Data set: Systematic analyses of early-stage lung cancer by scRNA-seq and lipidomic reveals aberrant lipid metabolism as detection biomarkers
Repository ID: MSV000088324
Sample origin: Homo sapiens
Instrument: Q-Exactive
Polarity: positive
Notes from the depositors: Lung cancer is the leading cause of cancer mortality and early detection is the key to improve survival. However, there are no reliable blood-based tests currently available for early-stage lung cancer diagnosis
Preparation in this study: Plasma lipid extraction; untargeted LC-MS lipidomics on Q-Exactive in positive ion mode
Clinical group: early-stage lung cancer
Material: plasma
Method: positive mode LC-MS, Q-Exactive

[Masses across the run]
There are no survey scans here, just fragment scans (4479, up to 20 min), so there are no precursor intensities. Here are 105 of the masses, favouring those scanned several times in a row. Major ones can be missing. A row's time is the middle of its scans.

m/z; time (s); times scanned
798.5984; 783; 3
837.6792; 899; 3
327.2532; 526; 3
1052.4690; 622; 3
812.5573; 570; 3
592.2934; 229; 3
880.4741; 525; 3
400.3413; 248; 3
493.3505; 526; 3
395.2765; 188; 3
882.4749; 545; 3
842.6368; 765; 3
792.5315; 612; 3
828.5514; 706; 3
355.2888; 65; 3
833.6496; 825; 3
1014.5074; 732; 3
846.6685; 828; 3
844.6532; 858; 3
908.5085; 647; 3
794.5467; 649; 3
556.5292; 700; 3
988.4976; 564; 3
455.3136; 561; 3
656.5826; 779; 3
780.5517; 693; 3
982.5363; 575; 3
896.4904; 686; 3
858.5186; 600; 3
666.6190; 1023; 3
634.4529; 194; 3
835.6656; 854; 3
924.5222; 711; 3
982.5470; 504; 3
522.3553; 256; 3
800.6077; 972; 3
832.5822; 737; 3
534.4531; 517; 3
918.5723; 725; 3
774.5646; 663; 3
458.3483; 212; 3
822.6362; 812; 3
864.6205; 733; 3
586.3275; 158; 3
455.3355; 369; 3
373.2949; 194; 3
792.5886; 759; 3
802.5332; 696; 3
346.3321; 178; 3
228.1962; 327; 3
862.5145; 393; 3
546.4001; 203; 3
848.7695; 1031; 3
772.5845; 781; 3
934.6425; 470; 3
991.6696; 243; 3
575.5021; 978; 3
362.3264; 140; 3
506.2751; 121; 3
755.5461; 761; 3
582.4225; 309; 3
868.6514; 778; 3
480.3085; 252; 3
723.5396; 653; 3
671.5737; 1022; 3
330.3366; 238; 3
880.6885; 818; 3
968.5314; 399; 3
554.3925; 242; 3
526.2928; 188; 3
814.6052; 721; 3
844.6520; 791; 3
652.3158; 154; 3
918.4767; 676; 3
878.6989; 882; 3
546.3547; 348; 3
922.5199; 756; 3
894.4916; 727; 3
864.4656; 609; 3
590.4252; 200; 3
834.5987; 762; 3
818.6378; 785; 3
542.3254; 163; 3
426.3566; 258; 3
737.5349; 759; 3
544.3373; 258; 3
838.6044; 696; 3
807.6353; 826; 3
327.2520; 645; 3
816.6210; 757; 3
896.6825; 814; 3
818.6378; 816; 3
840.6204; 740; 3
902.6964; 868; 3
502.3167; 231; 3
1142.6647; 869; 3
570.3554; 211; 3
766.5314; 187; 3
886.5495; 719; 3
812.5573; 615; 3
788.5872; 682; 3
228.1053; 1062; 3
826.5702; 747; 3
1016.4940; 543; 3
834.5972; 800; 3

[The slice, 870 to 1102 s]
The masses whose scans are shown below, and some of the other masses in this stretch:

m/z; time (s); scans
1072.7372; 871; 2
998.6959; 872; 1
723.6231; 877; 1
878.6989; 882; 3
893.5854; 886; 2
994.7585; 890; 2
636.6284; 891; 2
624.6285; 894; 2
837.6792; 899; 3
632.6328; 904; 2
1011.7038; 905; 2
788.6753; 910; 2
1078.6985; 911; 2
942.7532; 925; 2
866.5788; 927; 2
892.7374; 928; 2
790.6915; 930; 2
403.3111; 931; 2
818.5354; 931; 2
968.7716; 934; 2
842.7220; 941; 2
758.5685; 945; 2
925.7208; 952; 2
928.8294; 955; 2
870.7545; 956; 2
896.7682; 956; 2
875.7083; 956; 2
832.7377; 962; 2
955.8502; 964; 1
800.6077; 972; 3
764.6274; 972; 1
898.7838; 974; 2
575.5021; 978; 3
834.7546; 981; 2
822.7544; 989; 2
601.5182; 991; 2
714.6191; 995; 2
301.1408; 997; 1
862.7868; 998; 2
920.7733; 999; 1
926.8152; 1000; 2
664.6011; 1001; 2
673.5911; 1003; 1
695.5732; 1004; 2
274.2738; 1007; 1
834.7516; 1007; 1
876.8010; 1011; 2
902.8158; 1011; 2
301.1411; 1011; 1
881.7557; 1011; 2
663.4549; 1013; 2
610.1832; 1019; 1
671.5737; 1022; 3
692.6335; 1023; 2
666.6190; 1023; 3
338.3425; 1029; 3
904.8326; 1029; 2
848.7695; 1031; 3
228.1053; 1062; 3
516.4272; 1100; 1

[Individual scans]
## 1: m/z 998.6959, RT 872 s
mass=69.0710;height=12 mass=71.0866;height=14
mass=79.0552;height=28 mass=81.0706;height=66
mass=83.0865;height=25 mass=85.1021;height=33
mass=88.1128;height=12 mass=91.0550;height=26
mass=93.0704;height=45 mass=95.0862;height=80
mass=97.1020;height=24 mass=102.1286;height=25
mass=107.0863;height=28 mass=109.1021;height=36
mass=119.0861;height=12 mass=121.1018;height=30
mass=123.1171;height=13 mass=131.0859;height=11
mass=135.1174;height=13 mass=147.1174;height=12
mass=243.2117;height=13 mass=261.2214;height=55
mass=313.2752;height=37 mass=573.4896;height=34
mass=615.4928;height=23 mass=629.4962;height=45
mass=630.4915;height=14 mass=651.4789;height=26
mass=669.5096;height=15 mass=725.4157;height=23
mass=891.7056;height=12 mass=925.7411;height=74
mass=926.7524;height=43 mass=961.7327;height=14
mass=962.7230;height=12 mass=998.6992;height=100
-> Neutral losses: HCl to 962.7230. Small ions: 147.1174 C11H15+, 135.1174 C10H15+, 131.0859 C10H11+, 123.1171 C9H15+, 121.1018 C9H13+, 119.0861 C9H11+, 109.1021 C8H13+, 107.0863 C8H11+, 102.1286 C6H16N+, 97.1020 C7H13+, 95.0862 C7H11+, 93.0704 C7H9+, 91.0550 C7H7+, 88.1128 C5H14N+, 85.1021 C6H13+, 83.0865 C6H11+, 81.0706 C6H9+, 79.0552 C6H7+, 71.0866 C5H11+, 69.0710 C5H9+. Often a marker: 91.0550 (benzyl or tropylium); isomers are possible.

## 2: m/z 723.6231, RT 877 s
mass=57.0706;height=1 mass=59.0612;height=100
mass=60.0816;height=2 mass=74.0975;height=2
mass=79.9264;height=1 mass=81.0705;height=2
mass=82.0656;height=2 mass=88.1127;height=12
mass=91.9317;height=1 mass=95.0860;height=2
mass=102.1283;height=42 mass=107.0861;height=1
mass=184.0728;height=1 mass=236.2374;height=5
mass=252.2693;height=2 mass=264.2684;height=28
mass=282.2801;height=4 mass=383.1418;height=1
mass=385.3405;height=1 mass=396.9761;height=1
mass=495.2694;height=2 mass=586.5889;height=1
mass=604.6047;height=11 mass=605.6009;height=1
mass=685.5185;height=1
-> Small ions: 102.1283 C6H16N+, 88.1127 C5H14N+, 59.0612 C2H7N2+. Candidate ion formulas, none certain: C43H83N2O6+ 0.13.

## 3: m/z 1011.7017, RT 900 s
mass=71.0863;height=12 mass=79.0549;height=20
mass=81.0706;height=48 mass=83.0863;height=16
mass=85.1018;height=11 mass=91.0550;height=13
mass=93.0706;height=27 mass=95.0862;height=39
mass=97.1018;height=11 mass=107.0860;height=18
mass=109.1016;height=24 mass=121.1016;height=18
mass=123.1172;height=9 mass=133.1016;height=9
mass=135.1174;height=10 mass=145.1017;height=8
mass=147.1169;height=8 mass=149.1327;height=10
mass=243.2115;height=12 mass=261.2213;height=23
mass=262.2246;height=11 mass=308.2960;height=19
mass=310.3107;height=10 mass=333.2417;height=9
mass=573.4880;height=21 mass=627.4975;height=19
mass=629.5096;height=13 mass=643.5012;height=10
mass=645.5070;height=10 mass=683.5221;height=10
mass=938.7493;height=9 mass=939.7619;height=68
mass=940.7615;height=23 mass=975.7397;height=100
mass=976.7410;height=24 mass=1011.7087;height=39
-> Small ions: 149.1327 C11H17+, 145.1017 C11H13+, 135.1174 C10H15+, 133.1016 C10H13+, 123.1172 C9H15+, 121.1016 C9H13+, 109.1016 C8H13+, 107.0860 C8H11+, 97.1018 C7H13+, 95.0862 C7H11+, 93.0706 C7H9+, 91.0550 C7H7+, 85.1018 C6H13+, 83.0863 C6H11+, 81.0706 C6H9+, 79.0549 C6H7+, 71.0863 C5H11+.

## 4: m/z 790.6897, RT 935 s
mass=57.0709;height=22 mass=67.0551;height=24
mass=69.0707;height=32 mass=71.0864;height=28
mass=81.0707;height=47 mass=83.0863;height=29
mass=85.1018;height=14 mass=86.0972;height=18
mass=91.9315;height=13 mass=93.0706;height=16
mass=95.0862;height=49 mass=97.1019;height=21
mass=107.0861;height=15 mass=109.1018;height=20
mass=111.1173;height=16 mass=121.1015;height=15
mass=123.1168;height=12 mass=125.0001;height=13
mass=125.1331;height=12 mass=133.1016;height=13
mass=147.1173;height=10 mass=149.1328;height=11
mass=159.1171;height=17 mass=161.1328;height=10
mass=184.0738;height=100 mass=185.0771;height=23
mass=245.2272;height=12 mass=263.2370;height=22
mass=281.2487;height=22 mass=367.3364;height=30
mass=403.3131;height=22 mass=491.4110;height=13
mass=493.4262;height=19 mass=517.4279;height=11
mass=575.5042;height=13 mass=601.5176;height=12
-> Small ions: 161.1328 C12H17+, 159.1171 C12H15+, 149.1328 C11H17+, 147.1173 C11H15+, 133.1016 C10H13+, 125.1331 C9H17+, 121.1015 C9H13+, 111.1173 C8H15+, 109.1018 C8H13+, 107.0861 C8H11+, 97.1019 C7H13+, 95.0862 C7H11+, 93.0706 C7H9+, 86.0972 C5H12N+, 85.1018 C6H13+, 83.0863 C6H11+, 81.0707 C6H9+, 71.0864 C5H11+, 69.0707 C5H9+, 67.0551 C5H7+, 57.0709 C4H9+.

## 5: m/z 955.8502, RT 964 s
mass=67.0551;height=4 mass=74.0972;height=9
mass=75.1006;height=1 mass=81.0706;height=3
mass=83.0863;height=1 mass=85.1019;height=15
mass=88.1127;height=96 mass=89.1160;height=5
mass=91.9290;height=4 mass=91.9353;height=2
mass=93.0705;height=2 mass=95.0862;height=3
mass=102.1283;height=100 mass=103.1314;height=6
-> Best ion formula, uncertain: C61H112NO6+. The selected precursor is its M+1 isotope peak.

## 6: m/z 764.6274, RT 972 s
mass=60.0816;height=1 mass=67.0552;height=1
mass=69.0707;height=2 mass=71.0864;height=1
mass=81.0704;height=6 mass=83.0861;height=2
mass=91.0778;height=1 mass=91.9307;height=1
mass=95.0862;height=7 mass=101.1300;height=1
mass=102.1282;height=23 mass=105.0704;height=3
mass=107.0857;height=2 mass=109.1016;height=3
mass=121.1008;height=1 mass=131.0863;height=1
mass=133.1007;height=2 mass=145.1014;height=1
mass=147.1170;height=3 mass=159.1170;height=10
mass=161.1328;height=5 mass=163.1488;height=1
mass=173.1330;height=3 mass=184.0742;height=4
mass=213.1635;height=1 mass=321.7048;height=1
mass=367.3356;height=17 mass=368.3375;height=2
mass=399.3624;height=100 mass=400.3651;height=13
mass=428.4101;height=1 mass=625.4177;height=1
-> Small ions: 161.1328 C12H17+, 102.1282 C6H16N+, 95.0862 C7H11+, 81.0704 C6H9+.

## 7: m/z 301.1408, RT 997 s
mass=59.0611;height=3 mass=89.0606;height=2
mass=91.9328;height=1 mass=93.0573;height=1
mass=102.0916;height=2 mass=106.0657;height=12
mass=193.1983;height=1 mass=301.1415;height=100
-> Best ion formula, uncertain: C16H22NaO4+. A better scan would help confirm this.

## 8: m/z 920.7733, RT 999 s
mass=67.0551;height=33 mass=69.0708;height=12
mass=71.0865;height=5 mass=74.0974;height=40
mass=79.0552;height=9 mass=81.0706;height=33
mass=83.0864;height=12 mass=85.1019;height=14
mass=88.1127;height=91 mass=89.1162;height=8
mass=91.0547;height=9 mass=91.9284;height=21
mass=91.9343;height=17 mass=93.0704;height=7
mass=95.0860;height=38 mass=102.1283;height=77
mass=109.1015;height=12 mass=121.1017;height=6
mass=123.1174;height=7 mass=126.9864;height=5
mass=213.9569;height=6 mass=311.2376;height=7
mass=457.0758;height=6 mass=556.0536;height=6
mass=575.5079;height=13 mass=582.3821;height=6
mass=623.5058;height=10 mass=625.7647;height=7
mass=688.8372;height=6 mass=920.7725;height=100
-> Best ion formula, uncertain: C59H102NO6+.
Fragment ions:
  m/z 67.0551 C5H7+
  m/z 69.0708 C5H9+
  m/z 71.0865 C5H11+
  m/z 79.0552 C6H7+
  m/z 81.0706 C6H9+
  m/z 83.0864 C6H11+
  m/z 85.1019 C6H13+
  m/z 91.0547 C7H7+
  m/z 93.0704 C7H9+
  m/z 95.0860 C7H11+
  m/z 109.1015 C8H13+
  m/z 121.1017 C9H13+
  m/z 123.1174 C9H15+
  m/z 311.2376 C22H31O+
  m/z 575.5079 C37H67O4+
  m/z 582.3821 C35H52NO6+
  m/z 623.5058 C41H67O4+
  m/z 920.7725 precursor

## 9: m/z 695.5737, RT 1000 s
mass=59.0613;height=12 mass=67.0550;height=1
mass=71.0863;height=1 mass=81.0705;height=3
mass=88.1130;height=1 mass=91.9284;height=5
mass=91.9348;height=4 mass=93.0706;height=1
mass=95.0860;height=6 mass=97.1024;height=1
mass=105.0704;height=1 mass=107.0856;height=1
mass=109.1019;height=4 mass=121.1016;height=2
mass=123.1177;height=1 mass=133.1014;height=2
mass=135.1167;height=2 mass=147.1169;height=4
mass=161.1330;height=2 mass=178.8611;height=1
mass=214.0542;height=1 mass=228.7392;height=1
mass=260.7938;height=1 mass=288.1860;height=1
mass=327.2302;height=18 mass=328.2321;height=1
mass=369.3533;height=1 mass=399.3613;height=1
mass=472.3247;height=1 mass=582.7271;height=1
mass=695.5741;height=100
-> Tentatively the lipid CE 20:4 (C47H76O2, [M+Na]+).
Fragment ions:
  m/z 67.0550 C5H7+
  m/z 71.0863 C5H11+
  m/z 81.0705 C6H9+
  m/z 93.0706 C7H9+
  m/z 95.0860 C7H11+
  m/z 97.1024 C7H13+
  m/z 105.0704 C8H9+
  m/z 107.0856 C8H11+
  m/z 109.1019 C8H13+
  m/z 121.1016 C9H13+
  m/z 123.1177 C9H15+
  m/z 133.1014 C10H13+
  m/z 135.1167 C10H15+
  m/z 147.1169 C11H15+
  m/z 161.1330 C12H17+
  m/z 327.2302 C20H32NaO2+
  m/z 695.5741 precursor

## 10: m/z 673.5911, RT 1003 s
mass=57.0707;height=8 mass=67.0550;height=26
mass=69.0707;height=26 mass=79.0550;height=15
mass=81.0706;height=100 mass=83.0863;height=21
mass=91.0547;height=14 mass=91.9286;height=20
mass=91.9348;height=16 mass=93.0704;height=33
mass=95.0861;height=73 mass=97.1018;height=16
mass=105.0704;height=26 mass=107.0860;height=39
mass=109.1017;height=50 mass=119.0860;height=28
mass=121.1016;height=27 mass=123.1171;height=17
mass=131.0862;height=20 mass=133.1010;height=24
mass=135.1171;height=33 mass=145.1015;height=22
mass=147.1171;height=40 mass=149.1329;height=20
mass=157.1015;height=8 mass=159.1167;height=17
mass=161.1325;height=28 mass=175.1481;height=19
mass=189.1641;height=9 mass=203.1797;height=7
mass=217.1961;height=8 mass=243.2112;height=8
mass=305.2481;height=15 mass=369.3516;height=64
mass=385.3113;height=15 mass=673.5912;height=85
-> Elutes with scan 9, and the two masses fit one molecule, C47H76O2, as [M+Na]+ there and [M+H]+ here. Likely the lipid CE 20:4 (C47H76O2, [M+H]+).
Fragment ions:
  m/z 57.0707 C4H9+
  m/z 67.0550 C5H7+
  m/z 69.0707 C5H9+
  m/z 79.0550 C6H7+
  m/z 81.0706 C6H9+
  m/z 83.0863 C6H11+
  m/z 91.0547 C7H7+
  m/z 93.0704 C7H9+
  m/z 95.0861 C7H11+
  m/z 97.1018 C7H13+
  m/z 105.0704 C8H9+
  m/z 107.0860 C8H11+
  m/z 109.1017 C8H13+
  m/z 119.0860 C9H11+
  m/z 121.1016 C9H13+
  m/z 123.1171 C9H15+
  m/z 131.0862 C10H11+
  m/z 133.1010 C10H13+
  m/z 135.1171 C10H15+
  m/z 145.1015 C11H13+
  m/z 147.1171 C11H15+
  m/z 149.1329 C11H17+
  m/z 157.1015 C12H13+
  m/z 159.1167 C12H15+
  m/z 161.1325 C12H17+
  m/z 175.1481 C13H19+
  m/z 189.1641 C14H21+
  m/z 203.1797 C15H23+
  m/z 217.1961 C16H25+
  m/z 243.2112 C18H27+
  m/z 305.2481 C20H33O2+
  m/z 369.3516 C27H45+
  m/z 385.3113 C26H41O2+
  m/z 673.5912 precursor

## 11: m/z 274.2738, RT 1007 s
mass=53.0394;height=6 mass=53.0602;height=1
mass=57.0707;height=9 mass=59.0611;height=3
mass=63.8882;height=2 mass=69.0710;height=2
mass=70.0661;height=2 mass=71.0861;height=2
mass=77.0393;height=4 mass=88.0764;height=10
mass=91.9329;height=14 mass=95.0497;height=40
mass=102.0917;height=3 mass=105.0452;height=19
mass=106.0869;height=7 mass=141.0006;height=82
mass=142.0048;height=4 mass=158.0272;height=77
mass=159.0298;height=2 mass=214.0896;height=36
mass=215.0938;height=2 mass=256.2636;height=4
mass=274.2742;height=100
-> Composition C16H36NO2+; not identified further. Some main peaks are unassigned, so the spectrum may be mixed.

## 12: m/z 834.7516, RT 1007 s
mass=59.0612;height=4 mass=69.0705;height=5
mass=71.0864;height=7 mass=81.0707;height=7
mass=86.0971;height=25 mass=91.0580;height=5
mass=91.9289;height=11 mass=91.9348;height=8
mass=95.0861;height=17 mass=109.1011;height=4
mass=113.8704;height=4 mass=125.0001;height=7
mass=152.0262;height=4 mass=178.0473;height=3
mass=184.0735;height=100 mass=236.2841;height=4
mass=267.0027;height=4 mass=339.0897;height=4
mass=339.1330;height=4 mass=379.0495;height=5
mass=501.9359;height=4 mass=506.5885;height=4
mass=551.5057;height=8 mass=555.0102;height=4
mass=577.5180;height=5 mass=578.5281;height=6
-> Small ions: 95.0861 C7H11+, 86.0971 C5H12N+, 81.0707 C6H9+, 71.0864 C5H11+, 69.0705 C5H9+.

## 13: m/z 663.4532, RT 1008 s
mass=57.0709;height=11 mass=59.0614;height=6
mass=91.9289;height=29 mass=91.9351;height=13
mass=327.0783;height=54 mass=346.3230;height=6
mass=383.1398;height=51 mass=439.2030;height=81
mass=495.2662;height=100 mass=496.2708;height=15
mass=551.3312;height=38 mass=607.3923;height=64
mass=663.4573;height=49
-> [M+H]+ of C42H63O4P; probably Tris(2,4-di-tert-butylphenyl)phosphate, CC(C)(C)c1ccc(OP(=O)(Oc2ccc(C(C)(C)C)cc2C(C)(C)C)Oc2ccc(C(C)(C)C)cc2C(C)(C)C)c(C(C)(C)C)c1 or a near isomer.
Fragment ions:
  m/z 57.0709 C4H9+
  m/z 327.0783 C18H16O4P+
  m/z 383.1398 C22H24O4P+
  m/z 439.2030 C26H32O4P+
  m/z 495.2662 C30H40O4P+ (C12H24 lost)
  m/z 551.3312 C34H48O4P+ (C8H16 lost)
  m/z 607.3923 C38H56O4P+ (C4H8 lost)
  m/z 663.4573 precursor
Ranked candidates for C42H63O4P [M+H]+:
  Tris(2,4-di-tert-butylphenyl)phosphate, CC(C)(C)c1ccc(OP(=O)(Oc2ccc(C(C)(C)C)cc2C(C)(C)C)Oc2ccc(C(C)(C)C)cc2C(C)(C)C)c(C(C)(C)C)c1: 0.30
  tris(3,5-ditert-butylphenyl) phosphate, CC(C)(C)c1cc(OP(=O)(Oc2cc(C(C)(C)C)cc(C(C)(C)C)c2)Oc2cc(C(C)(C)C)cc(C(C)(C)C)c2)cc(C(C)(C)C)c1: 0.05
  tris[2-(2,4,4-trimethylpentan-2-yl)phenyl] phosphate, CC(C)(C)CC(C)(C)c1ccccc1OP(=O)(Oc1ccccc1C(C)(C)CC(C)(C)C)Oc1ccccc1C(C)(C)CC(C)(C)C: 0.05
  not listed: 0.60

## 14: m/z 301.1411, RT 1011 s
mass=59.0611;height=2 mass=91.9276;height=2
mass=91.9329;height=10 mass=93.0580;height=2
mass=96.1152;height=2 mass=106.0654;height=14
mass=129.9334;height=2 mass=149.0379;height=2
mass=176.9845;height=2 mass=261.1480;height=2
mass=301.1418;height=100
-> Small ions: 106.0654 C7H8N+, 59.0611 C2H7N2+.

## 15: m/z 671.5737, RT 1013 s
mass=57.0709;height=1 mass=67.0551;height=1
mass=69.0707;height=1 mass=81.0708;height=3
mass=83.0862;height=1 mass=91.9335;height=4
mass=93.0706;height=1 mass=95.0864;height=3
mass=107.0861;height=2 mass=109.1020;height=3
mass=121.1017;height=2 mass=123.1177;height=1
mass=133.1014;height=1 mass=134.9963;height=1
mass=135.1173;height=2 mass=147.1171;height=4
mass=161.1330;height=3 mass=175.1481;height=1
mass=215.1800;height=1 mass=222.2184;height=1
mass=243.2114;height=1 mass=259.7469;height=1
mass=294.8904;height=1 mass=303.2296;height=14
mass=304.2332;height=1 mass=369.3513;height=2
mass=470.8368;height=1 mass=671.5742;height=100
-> Likely the lipid CE 18:2 (C45H76O2, [M+Na]+).
Fragment ions:
  m/z 67.0551 C5H7+
  m/z 69.0707 C5H9+
  m/z 81.0708 C6H9+
  m/z 83.0862 C6H11+
  m/z 93.0706 C7H9+
  m/z 95.0864 C7H11+
  m/z 107.0861 C8H11+
  m/z 109.1020 C8H13+
  m/z 121.1017 C9H13+
  m/z 123.1177 C9H15+
  m/z 133.1014 C10H13+
  m/z 135.1173 C10H15+
  m/z 147.1171 C11H15+
  m/z 161.1330 C12H17+
  m/z 175.1481 C13H19+
  m/z 215.1800 C16H23+
  m/z 243.2114 C18H27+
  m/z 303.2296 C18H32NaO2+
  m/z 671.5742 precursor

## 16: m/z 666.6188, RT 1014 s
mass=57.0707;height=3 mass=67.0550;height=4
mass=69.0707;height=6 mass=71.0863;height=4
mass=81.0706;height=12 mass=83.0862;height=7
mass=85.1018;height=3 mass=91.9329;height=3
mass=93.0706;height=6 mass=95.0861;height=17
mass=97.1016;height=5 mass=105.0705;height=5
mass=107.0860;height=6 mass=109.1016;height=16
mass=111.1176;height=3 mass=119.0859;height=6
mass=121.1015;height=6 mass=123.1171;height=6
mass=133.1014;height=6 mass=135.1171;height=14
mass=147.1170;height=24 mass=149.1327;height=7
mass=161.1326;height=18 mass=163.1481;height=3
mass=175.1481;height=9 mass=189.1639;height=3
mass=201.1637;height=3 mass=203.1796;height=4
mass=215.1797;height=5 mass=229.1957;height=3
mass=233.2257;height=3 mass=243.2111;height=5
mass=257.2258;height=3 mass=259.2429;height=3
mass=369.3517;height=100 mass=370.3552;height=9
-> Appears at about the same time as scan 15, and the two masses fit one molecule, C45H76O2, as [M+Na]+ there and [M+NH4]+ here. Lipid: CE 18:2 (C45H76O2, [M+NH4]+).
Fragment ions:
  m/z 69.0707 C5H9+
  m/z 71.0863 C5H11+
  m/z 81.0706 C6H9+
  m/z 83.0862 C6H11+
  m/z 93.0706 C7H9+
  m/z 95.0861 C7H11+
  m/z 97.1016 C7H13+
  m/z 105.0705 C8H9+
  m/z 107.0860 C8H11+
  m/z 109.1016 C8H13+
  m/z 119.0859 C9H11+
  m/z 121.1015 C9H13+
  m/z 123.1171 C9H15+
  m/z 133.1014 C10H13+
  m/z 135.1171 C10H15+
  m/z 147.1170 C11H15+
  m/z 149.1327 C11H17+
  m/z 161.1326 C12H17+
  m/z 175.1481 C13H19+
  m/z 215.1797 C16H23+
  m/z 243.2111 C18H27+
  m/z 369.3517 C27H45+

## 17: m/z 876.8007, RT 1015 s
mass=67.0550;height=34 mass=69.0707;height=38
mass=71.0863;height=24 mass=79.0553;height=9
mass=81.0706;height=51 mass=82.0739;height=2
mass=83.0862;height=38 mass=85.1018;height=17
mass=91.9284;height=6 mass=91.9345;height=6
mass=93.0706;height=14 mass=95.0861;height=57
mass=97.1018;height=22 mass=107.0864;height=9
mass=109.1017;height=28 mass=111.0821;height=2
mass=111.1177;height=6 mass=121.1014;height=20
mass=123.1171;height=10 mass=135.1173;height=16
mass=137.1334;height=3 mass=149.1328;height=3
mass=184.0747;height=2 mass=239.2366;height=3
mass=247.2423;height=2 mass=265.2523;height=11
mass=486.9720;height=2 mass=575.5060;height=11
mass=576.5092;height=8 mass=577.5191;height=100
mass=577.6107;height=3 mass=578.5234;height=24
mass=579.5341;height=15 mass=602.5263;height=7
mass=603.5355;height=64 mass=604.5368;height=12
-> Level 3: TG 52:2 | C55H102O6 | [M+NH4]+.
Fragment ions:
  m/z 67.0550 C5H7+
  m/z 69.0707 C5H9+
  m/z 71.0863 C5H11+
  m/z 79.0553 C6H7+
  m/z 81.0706 C6H9+
  m/z 83.0862 C6H11+
  m/z 85.1018 C6H13+
  m/z 93.0706 C7H9+
  m/z 95.0861 C7H11+
  m/z 97.1018 C7H13+
  m/z 107.0864 C8H11+
  m/z 109.1017 C8H13+
  m/z 111.1177 C8H15+
  m/z 121.1014 C9H13+
  m/z 123.1171 C9H15+
  m/z 135.1173 C10H15+
  m/z 265.2523 C18H33O+
  m/z 575.5060 C37H67O4+
  m/z 577.5191 C37H69O4+
  m/z 579.5341 C37H71O4+
  m/z 603.5355 C39H71O4+

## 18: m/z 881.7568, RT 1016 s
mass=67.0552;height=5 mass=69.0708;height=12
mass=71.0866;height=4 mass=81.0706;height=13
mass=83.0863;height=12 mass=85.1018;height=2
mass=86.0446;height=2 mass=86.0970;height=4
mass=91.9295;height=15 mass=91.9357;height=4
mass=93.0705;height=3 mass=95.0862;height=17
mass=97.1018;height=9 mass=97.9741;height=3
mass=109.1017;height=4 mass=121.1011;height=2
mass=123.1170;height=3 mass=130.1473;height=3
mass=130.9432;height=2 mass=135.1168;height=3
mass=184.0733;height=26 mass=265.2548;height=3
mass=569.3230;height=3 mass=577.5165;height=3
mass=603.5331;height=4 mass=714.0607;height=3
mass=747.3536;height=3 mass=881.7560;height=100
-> Elutes with scan 17, and together they fit one molecule, C55H102O6, as [M+NH4]+ there and [M+Na]+ here. Without that clue: Small ions: 123.1170 C9H15+, 109.1017 C8H13+, 97.1018 C7H13+, 95.0862 C7H11+, 93.0705 C7H9+, 86.0970 C5H12N+, 85.1018 C6H13+, 83.0863 C6H11+, 81.0706 C6H9+, 71.0866 C5H11+, 69.0708 C5H9+, 67.0552 C5H7+.

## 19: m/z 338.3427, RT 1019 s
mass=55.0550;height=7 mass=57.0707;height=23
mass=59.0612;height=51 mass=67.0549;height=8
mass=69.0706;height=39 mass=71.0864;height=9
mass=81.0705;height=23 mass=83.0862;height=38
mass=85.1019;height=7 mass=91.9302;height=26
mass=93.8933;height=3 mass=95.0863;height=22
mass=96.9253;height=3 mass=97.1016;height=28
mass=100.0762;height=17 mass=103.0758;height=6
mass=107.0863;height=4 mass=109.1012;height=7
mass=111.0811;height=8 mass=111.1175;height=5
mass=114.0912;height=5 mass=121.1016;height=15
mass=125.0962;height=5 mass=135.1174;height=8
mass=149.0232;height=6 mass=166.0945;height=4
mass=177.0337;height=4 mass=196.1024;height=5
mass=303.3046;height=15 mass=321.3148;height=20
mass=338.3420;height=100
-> Ion C22H44NO+, likely [M+H]+ of C22H43NO; structure open.
Fragment ions:
  m/z 55.0550 C4H7+
  m/z 57.0707 C4H9+
  m/z 67.0549 C5H7+
  m/z 69.0706 C5H9+
  m/z 71.0864 C5H11+
  m/z 81.0705 C6H9+
  m/z 83.0862 C6H11+
  m/z 85.1019 C6H13+
  m/z 95.0863 C7H11+
  m/z 97.1016 C7H13+
  m/z 100.0762 C5H10NO+
  m/z 107.0863 C8H11+
  m/z 109.1012 C8H13+
  m/z 111.0811 C7H11O+
  m/z 111.1175 C8H15+
  m/z 114.0912 C6H12NO+
  m/z 121.1016 C9H13+
  m/z 125.0962 C8H13O+
  m/z 135.1174 C10H15+
  m/z 303.3046 C22H39+ (H2O + NH3 lost)
  m/z 321.3148 C22H41O+ (NH3 lost)
  m/z 338.3420 precursor

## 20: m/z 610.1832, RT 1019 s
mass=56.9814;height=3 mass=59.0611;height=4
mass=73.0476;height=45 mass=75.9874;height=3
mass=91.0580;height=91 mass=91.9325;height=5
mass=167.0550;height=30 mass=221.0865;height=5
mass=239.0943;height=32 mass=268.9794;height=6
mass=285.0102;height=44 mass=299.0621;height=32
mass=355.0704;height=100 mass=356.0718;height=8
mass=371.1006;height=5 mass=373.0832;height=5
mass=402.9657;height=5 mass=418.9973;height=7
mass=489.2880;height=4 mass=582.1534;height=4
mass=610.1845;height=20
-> Reads as siloxane background ion.

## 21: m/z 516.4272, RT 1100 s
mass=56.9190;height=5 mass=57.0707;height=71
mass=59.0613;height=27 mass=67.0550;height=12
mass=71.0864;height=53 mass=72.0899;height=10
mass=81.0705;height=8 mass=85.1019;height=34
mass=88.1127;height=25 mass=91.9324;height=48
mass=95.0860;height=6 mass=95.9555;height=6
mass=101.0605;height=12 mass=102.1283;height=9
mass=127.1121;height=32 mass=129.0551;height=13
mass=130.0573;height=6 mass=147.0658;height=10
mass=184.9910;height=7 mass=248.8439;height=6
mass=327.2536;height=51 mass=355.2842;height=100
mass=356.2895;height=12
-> Candidate ion formulas, none certain: C29H58NO6+ 0.52. If C29H58NO6+: assigned ions: 355.2842 C21H39O4+, 327.2536 C19H35O4+, 147.0658 C6H11O4+, 129.0551 C6H9O3+, 127.1121 C8H15O+, 101.0605 C5H9O2+, 95.0860 C7H11+, 85.1019 C6H13+, 81.0705 C6H9+, 71.0864 C5H11+, 67.0550 C5H7+, 57.0707 C4H9+.

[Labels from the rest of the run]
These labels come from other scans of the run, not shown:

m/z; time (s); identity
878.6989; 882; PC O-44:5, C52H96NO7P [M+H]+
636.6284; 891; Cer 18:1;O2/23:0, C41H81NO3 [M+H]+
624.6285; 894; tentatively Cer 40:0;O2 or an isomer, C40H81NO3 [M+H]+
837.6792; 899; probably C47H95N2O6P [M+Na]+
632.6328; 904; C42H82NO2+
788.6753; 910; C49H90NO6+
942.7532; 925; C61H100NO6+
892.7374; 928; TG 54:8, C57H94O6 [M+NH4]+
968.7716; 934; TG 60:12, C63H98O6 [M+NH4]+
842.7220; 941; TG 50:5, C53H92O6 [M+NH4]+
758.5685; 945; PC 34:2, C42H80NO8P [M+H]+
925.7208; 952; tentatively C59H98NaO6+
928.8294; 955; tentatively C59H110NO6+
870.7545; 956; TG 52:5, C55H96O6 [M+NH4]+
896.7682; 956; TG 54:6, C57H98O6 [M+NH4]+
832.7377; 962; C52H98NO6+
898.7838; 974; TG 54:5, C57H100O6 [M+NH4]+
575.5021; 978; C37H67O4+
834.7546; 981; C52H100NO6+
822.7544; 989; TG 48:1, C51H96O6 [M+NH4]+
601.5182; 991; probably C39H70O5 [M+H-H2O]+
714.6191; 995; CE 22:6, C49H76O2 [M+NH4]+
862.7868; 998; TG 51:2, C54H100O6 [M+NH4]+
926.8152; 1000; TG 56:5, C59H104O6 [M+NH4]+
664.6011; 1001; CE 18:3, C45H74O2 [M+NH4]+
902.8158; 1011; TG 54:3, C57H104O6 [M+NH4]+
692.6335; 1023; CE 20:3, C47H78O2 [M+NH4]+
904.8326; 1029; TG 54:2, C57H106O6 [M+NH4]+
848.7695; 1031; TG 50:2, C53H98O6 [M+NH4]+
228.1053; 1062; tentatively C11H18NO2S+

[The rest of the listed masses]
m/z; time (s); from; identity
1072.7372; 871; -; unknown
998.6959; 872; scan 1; unknown
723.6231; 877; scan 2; unknown
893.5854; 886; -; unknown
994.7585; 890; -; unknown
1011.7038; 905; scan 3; unknown
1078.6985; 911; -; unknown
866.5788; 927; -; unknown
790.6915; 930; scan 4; unknown
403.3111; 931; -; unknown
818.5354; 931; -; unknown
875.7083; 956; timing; probably [M+Na]+ of the molecule that gives 870.7545 (TG 52:5)
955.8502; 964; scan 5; perhaps an isotope peak of C61H112NO6+
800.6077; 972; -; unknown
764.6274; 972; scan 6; unknown
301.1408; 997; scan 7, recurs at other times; tentatively C16H22NaO4+ (perhaps background, or a peak's tail)
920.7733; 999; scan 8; tentatively C59H102NO6+
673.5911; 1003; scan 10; likely CE 20:4, C47H76O2 [M+H]+
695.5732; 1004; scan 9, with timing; probably [M+Na]+ of the molecule that gives 673.5911 (likely CE 20:4)
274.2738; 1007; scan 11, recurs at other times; probably C16H36NO2+ (the spectrum may be mixed) (perhaps background, or a peak's tail)
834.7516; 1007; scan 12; unknown
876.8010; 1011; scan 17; TG 52:2, C55H102O6 [M+NH4]+
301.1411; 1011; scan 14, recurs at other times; unknown (perhaps background, or a peak's tail)
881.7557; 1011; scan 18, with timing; probably [M+Na]+ of the molecule that gives 876.8010 (TG 52:2)
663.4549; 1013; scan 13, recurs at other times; likely Tris(2,4-di-tert-butylphenyl)phosphate or an isomer, C42H63O4P [M+H]+, usually a lab contaminant (perhaps background, or a peak's tail)
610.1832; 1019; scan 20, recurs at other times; probably a siloxane background ion (perhaps background, or a peak's tail)
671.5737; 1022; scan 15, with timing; probably [M+Na]+ of the molecule that gives 666.6190 (CE 18:2)
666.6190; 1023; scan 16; CE 18:2, C45H76O2 [M+NH4]+
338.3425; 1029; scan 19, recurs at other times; probably C22H43NO [M+H]+ (perhaps background, or a peak's tail)
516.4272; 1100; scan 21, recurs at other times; unknown (perhaps background, or a peak's tail)

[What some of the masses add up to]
- At 956 s, 2 masses probably come from one molecule, TG 52:5 (C55H96O6): 870.7545 [M+NH4]+ and 875.7083 [M+Na]+.
- At 1003 s, 2 masses probably come from one molecule, likely CE 20:4 (C47H76O2): 673.5911 [M+H]+ and 695.5732 [M+Na]+.
- At 1011 s, 2 masses probably come from one molecule, TG 52:2 (C55H102O6): 876.8010 [M+NH4]+ and 881.7557 [M+Na]+.
- At 1023 s, 2 masses probably come from one molecule, CE 18:2 (C45H76O2): 666.6190 [M+NH4]+ and 671.5737 [M+Na]+.